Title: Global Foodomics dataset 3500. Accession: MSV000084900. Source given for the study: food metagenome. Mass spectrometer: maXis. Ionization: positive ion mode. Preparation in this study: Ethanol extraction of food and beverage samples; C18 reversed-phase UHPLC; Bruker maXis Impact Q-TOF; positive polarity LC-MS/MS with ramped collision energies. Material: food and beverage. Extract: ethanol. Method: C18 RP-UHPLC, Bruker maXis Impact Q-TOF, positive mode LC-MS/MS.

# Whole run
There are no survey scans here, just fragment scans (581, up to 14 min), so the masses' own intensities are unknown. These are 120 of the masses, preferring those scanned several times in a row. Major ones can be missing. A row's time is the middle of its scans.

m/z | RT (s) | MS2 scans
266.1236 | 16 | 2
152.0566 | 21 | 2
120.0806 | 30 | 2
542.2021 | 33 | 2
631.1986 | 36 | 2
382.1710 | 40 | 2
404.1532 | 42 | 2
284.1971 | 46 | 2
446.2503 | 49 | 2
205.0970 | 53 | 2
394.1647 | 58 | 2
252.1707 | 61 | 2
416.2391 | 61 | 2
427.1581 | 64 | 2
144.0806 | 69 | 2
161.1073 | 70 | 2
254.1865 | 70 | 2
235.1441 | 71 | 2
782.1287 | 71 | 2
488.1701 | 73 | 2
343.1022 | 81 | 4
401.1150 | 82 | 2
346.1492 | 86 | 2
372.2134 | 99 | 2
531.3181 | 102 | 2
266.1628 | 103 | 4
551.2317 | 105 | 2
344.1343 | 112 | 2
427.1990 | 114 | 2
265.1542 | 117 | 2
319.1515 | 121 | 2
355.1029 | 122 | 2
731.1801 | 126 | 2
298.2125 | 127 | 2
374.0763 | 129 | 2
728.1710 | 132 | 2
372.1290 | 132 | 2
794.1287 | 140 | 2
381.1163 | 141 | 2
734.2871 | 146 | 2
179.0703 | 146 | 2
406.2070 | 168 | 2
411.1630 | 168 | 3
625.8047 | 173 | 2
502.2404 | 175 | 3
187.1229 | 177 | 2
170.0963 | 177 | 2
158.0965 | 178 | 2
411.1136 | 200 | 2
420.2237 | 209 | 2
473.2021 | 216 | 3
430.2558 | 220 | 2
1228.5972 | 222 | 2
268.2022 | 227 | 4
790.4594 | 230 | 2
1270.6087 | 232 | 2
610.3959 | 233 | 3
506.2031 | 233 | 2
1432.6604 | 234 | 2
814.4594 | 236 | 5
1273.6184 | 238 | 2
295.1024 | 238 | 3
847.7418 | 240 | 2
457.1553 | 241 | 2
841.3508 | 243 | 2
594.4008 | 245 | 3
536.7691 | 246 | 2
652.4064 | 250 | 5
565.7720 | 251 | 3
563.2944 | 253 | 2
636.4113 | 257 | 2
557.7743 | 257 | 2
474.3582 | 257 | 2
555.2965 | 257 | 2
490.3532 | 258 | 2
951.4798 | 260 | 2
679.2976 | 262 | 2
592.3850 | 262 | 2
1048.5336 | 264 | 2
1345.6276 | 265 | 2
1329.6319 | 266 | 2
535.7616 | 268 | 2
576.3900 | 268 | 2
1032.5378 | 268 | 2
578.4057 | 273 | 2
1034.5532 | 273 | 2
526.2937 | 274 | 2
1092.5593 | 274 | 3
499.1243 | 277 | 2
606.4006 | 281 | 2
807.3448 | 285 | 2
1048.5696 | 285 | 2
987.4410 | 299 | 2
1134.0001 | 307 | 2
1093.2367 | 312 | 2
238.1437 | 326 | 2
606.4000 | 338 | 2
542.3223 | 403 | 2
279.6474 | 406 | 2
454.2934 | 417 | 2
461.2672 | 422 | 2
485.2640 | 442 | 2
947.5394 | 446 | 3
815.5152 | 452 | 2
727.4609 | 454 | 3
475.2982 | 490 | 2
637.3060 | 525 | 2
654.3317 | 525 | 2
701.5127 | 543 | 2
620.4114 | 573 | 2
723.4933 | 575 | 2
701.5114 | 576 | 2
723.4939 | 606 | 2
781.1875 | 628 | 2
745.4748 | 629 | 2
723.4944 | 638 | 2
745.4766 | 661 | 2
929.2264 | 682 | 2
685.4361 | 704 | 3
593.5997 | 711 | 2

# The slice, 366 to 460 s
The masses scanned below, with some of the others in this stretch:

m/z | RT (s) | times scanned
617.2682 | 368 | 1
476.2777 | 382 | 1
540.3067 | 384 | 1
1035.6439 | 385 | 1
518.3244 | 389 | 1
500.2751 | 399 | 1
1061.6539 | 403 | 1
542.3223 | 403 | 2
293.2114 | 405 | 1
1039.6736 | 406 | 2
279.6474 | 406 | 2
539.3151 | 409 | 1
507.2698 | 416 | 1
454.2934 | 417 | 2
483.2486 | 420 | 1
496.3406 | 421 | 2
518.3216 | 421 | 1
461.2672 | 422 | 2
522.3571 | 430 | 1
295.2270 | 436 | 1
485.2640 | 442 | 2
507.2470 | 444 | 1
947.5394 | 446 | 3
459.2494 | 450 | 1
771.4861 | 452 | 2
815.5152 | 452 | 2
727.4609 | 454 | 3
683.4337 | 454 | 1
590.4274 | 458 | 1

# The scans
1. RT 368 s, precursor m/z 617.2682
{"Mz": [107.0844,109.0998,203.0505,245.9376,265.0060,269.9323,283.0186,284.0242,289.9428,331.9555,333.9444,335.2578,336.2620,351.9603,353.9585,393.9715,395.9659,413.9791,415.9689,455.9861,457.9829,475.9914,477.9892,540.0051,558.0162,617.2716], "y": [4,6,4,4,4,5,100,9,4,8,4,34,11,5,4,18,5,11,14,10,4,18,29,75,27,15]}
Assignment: Likely formula C27H47O12P ([M+Na]+, ion C27H47NaO12P+). Some main peaks are unassigned, so the spectrum may be mixed.

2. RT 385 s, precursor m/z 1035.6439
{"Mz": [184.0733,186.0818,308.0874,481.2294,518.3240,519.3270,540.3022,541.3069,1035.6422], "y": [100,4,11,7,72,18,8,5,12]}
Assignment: Likely formula C26H48NO7P ([2M+H]+, ion C52H97N2O14P2+). Likely class: Glycerophospholipids. This ion alone may not settle the call.
Peaks: 184.0733 C5H15NO4P+ | 1035.6422 C52H97N2O14P2+ precursor

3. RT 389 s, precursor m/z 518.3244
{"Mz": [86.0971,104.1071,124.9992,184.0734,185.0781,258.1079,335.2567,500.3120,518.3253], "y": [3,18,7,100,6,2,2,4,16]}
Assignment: Comes out with scan 2, and together they fit one molecule, C26H48NO7P, as [2M+H]+ there and [M+H]+ here. Level 3: LPC 18:3 | C26H48NO7P | [M+H]+.
Peaks: 104.1071 C5H14NO+ | 124.9992 C2H6O4P+ | 184.0734 C5H15NO4P+ | 518.3253 C26H49NO7P+ precursor

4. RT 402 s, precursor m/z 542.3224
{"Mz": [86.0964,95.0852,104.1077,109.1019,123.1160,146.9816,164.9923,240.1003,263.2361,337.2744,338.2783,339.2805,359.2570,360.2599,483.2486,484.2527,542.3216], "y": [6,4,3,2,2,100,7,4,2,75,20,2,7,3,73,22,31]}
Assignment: Likely formula C26H50NO7P ([M+Na]+, ion C26H50NNaO7P+). Likely class: Glycerophospholipids.
Peaks: 86.0964 C5H12N+ | 95.0852 C7H11+ | 146.9816 C2H5NaO4P+ | 164.9923 C2H7NaO5P+ | 337.2744 C21H37O3+ | 359.2570 C23H35O3+ | 483.2486 C23H41NaO7P+ (C3H9N lost) | 542.3216 C26H50NNaO7P+ precursor

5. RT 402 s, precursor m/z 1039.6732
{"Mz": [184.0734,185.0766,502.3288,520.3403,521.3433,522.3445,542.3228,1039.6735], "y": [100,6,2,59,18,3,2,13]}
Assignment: Appears at about the same time as scan 4, and the two masses fit one molecule, C26H50NO7P, as [M+Na]+ there and [2M+H]+ here. The ion is then C52H101N2O14P2+.
Peaks: 184.0734 C5H15NO4P+ | 1039.6735 C52H101N2O14P2+ precursor

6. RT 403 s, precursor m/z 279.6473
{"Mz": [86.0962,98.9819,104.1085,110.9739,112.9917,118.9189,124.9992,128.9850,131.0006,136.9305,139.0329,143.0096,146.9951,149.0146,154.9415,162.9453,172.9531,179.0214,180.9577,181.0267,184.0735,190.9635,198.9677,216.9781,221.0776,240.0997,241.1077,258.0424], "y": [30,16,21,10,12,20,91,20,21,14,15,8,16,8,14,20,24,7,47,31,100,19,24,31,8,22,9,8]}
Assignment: Reads as inorganic or metal-containing ion. This scan alone may not settle the call.

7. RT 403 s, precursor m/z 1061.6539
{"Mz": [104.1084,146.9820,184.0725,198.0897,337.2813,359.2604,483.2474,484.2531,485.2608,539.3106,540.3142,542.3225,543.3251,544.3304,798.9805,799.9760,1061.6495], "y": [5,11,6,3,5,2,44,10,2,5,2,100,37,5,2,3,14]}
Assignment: Appears at about the same time as scan 4, and the two masses fit one molecule, C26H50NO7P, as [M+Na]+ there and [2M+Na]+ here. The ion is then C52H100N2NaO14P2+.

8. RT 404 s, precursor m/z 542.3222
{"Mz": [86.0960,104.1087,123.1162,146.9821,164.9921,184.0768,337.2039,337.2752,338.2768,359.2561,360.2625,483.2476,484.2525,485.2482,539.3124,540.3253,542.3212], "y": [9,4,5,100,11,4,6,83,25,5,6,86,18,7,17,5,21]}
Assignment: Likely formula C26H50NO7P ([M+Na]+, ion C26H50NNaO7P+). Likely class: Glycerophospholipids.
Peaks: 86.0960 C5H12N+ | 123.1162 C9H15+ | 146.9821 C2H5NaO4P+ | 164.9921 C2H7NaO5P+ | 359.2561 C21H36NaO3+ | 360.2625 C17H40NNaO3P+ | 483.2476 C23H41NaO7P+ (C3H9N lost) | 542.3212 C26H50NNaO7P+ precursor

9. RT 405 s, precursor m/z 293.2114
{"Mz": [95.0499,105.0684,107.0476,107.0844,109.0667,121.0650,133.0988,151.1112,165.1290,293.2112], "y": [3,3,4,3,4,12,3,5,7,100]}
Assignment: The ion is C18H29O3+. This scan alone may not settle the call.

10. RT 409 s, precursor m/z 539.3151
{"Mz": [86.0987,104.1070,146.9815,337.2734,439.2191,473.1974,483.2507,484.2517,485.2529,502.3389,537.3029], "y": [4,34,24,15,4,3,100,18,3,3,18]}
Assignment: Neutral losses: C4H8 to 483.2507. Small ions: 104.1070 C5H14NO+. No confident formula. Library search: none.

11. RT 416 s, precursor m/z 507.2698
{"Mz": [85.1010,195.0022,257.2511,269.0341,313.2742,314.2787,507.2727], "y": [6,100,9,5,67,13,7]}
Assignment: Likely the lipid LPG 16:0 (C22H45O9P, [M+Na]+).
Peaks: 85.1010 C6H13+ | 195.0022 C3H9NaO6P+ | 313.2742 C19H37O3+ | 507.2727 C22H45NaO9P+ precursor

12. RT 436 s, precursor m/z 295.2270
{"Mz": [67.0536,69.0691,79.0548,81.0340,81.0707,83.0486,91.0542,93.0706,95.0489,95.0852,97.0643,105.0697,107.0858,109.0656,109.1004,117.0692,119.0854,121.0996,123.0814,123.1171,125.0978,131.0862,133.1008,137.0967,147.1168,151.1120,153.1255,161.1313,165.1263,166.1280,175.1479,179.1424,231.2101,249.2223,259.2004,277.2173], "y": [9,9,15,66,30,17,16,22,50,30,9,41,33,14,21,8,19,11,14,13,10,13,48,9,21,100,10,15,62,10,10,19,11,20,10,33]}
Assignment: A weak lead: FA 18:3;O, C18H30O3, [M+H]+.
Peaks: 67.0536 C5H7+ | 69.0691 C5H9+ | 79.0548 C6H7+ | 81.0340 C5H5O+ | 81.0707 C6H9+ | 83.0486 C5H7O+ | 91.0542 C7H7+ | 93.0706 C7H9+ | 95.0489 C6H7O+ | 95.0852 C7H11+ | 97.0643 C6H9O+ | 105.0697 C8H9+ | 107.0858 C8H11+ | 109.0656 C7H9O+ | 109.1004 C8H13+ | 117.0692 C9H9+ | 119.0854 C9H11+ | 123.1171 C9H15+ | 131.0862 C10H11+ | 133.1008 C10H13+ | 137.0967 C9H13O+ | 147.1168 C11H15+ | 151.1120 C10H15O+ | 165.1263 C11H17O+ | 175.1479 C13H19+ | 179.1424 C12H19O+ | 231.2101 C17H27+ (CH2O2 + H2O lost)

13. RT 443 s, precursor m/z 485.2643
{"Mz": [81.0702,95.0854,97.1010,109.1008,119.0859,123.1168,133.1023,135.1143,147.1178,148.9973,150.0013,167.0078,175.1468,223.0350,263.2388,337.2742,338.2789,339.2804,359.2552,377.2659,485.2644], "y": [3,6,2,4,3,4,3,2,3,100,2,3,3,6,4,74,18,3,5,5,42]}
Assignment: [M+Na]+ of C23H43O7P; a weak lead is CCCCCC=CCC=CCCCCCCCC(=O)OCC(O)COP(=O)(O)OCC or something close to it. Likely class: Glycerophospholipids.
Candidates for C23H43O7P [M+Na]+, with the chance of each: CCCCCC=CCC=CCCCCCCCC(=O)OCC(O)COP(=O)(O)OCC: 0.35 | CCCCCC=CCC=CCCCCCCCC(=O)OCC(O)COP(=O)(OC)OC (in silico): 0.07 | none of these: 0.58
Peaks: 95.0854 C7H11+ | 109.1008 C8H13+ | 148.9973 C2H7NaO4P+ | 223.0350 C5H13NaO6P+ | 337.2742 C21H37O3+ | 359.2552 C21H36NaO3+ | 377.2659 C21H38NaO4+ | 485.2644 C23H43NaO7P+ precursor

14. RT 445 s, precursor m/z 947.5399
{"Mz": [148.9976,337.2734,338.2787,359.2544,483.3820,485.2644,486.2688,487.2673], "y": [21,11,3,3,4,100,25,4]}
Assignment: Elutes with scan 13, and together they fit one molecule, C23H43O7P, as [M+Na]+ there and [2M+Na]+ here. The ion is then C46H86NaO14P2+.
Peaks: 148.9976 C2H7NaO4P+ | 337.2734 C21H37O3+

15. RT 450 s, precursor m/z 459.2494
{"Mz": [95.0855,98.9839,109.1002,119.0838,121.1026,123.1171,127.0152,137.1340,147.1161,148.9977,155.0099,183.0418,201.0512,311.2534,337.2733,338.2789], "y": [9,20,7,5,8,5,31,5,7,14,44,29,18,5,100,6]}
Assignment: The ion is C21H41NaO7P+. Likely class: Glycerophospholipids. This scan alone may not settle the call.
Peaks: 95.0855 C7H11+ | 109.1002 C8H13+ | 123.1171 C9H15+ | 147.1161 C11H15+ | 148.9977 C2H7NaO4P+

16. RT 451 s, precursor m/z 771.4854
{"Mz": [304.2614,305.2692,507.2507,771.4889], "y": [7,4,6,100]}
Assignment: Ion formula probably C39H72NaO13+. This ion alone may not settle the call.
Peaks: 305.2692 C17H37O4+ | 771.4889 C39H72NaO13+ precursor

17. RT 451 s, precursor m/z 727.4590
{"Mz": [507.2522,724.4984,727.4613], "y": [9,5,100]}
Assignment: Ion formula probably C37H68NaO12+. This ion alone may not settle the call.

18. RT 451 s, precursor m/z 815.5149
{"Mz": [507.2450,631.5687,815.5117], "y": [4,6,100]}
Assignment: Ion formula probably C41H76NaO14+. This ion alone may not settle the call.

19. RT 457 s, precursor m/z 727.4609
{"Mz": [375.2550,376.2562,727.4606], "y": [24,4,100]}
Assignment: The ion is C37H68NaO12+. This ion alone may not settle the call.

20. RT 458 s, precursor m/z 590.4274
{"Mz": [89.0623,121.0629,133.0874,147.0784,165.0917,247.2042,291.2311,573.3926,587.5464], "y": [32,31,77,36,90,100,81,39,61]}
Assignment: The ion is C31H60NO9+. This scan alone may not settle the call.

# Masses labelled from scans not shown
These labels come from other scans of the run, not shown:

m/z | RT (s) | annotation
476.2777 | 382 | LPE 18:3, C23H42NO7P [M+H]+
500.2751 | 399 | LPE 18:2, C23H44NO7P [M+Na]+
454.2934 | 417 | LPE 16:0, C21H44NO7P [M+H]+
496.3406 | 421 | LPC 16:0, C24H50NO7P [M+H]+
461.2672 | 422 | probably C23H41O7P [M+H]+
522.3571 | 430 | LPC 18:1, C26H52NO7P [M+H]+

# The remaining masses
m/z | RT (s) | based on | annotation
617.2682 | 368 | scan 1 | probably C27H47O12P [M+Na]+ (the spectrum may be mixed)
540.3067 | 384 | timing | probably [M+Na]+ of the molecule that gives 518.3244 (LPC 18:3)
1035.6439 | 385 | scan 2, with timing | probably [2M+H]+ of the molecule that gives 518.3244 (LPC 18:3)
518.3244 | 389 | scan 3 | LPC 18:3, C26H48NO7P [M+H]+
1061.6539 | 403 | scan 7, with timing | probably [2M+Na]+ of the molecule that gives 542.3223 (C26H50NO7P)
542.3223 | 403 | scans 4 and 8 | probably C26H50NO7P [M+Na]+
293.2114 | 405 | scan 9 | probably C18H29O3+
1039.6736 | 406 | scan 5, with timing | probably [2M+H]+ of the molecule that gives 542.3223 (C26H50NO7P)
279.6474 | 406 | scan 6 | probably an inorganic or metal-containing ion
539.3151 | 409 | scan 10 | not assigned
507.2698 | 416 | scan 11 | likely LPG 16:0, C22H45O9P [M+Na]+
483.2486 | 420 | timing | probably [M+Na]+ of the molecule that gives 461.2672 (C23H41O7P)
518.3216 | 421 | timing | probably [M+Na]+ of the molecule that gives 496.3406 (LPC 16:0)
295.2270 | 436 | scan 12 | tentatively FA 18:3;O, C18H30O3 [M+H]+
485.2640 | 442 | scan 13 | tentatively CCCCCC=CCC=CCCCCCCCC(=O)OCC(O)COP(=O)(O)OCC or an isomer, C23H43O7P [M+Na]+
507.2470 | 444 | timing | probably [M+2Na-H]+ of the molecule that gives 485.2640 (tentatively CCCCCC=CCC=CCCCCCCCC(=O)OCC(O)COP(=O)(O)OCC or an isomer)
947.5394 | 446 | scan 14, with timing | probably [2M+Na]+ of the molecule that gives 485.2640 (tentatively CCCCCC=CCC=CCCCCCCCC(=O)OCC(O)COP(=O)(O)OCC or an isomer)
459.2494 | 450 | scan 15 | probably C21H41NaO7P+
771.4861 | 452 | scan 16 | tentatively C39H72NaO13+
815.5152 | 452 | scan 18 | tentatively C41H76NaO14+
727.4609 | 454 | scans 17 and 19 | tentatively C37H68NaO12+
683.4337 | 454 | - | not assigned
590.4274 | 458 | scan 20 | probably C31H60NO9+

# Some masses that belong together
- At 389 s, 3 masses probably come from one molecule, LPC 18:3 (C26H48NO7P): 518.3244 [M+H]+, 540.3067 [M+Na]+ and 1035.6439 [2M+H]+.
- At 403 s, 3 masses probably come from one molecule, C26H50NO7P: 542.3223 [M+Na]+, 1039.6736 [2M+H]+ and 1061.6539 [2M+Na]+.
- At 421 s, 2 masses probably come from one molecule, LPC 16:0 (C24H50NO7P): 496.3406 [M+H]+ and 518.3216 [M+Na]+.
- At 422 s, 2 masses probably come from one molecule, C23H41O7P: 461.2672 [M+H]+ and 483.2486 [M+Na]+.
- At 442 s, 3 masses probably come from one molecule, tentatively CCCCCC=CCC=CCCCCCCCC(=O)OCC(O)COP(=O)(O)OCC or an isomer (C23H43O7P): 485.2640 [M+Na]+, 507.2470 [M+2Na-H]+ and 947.5394 [2M+Na]+.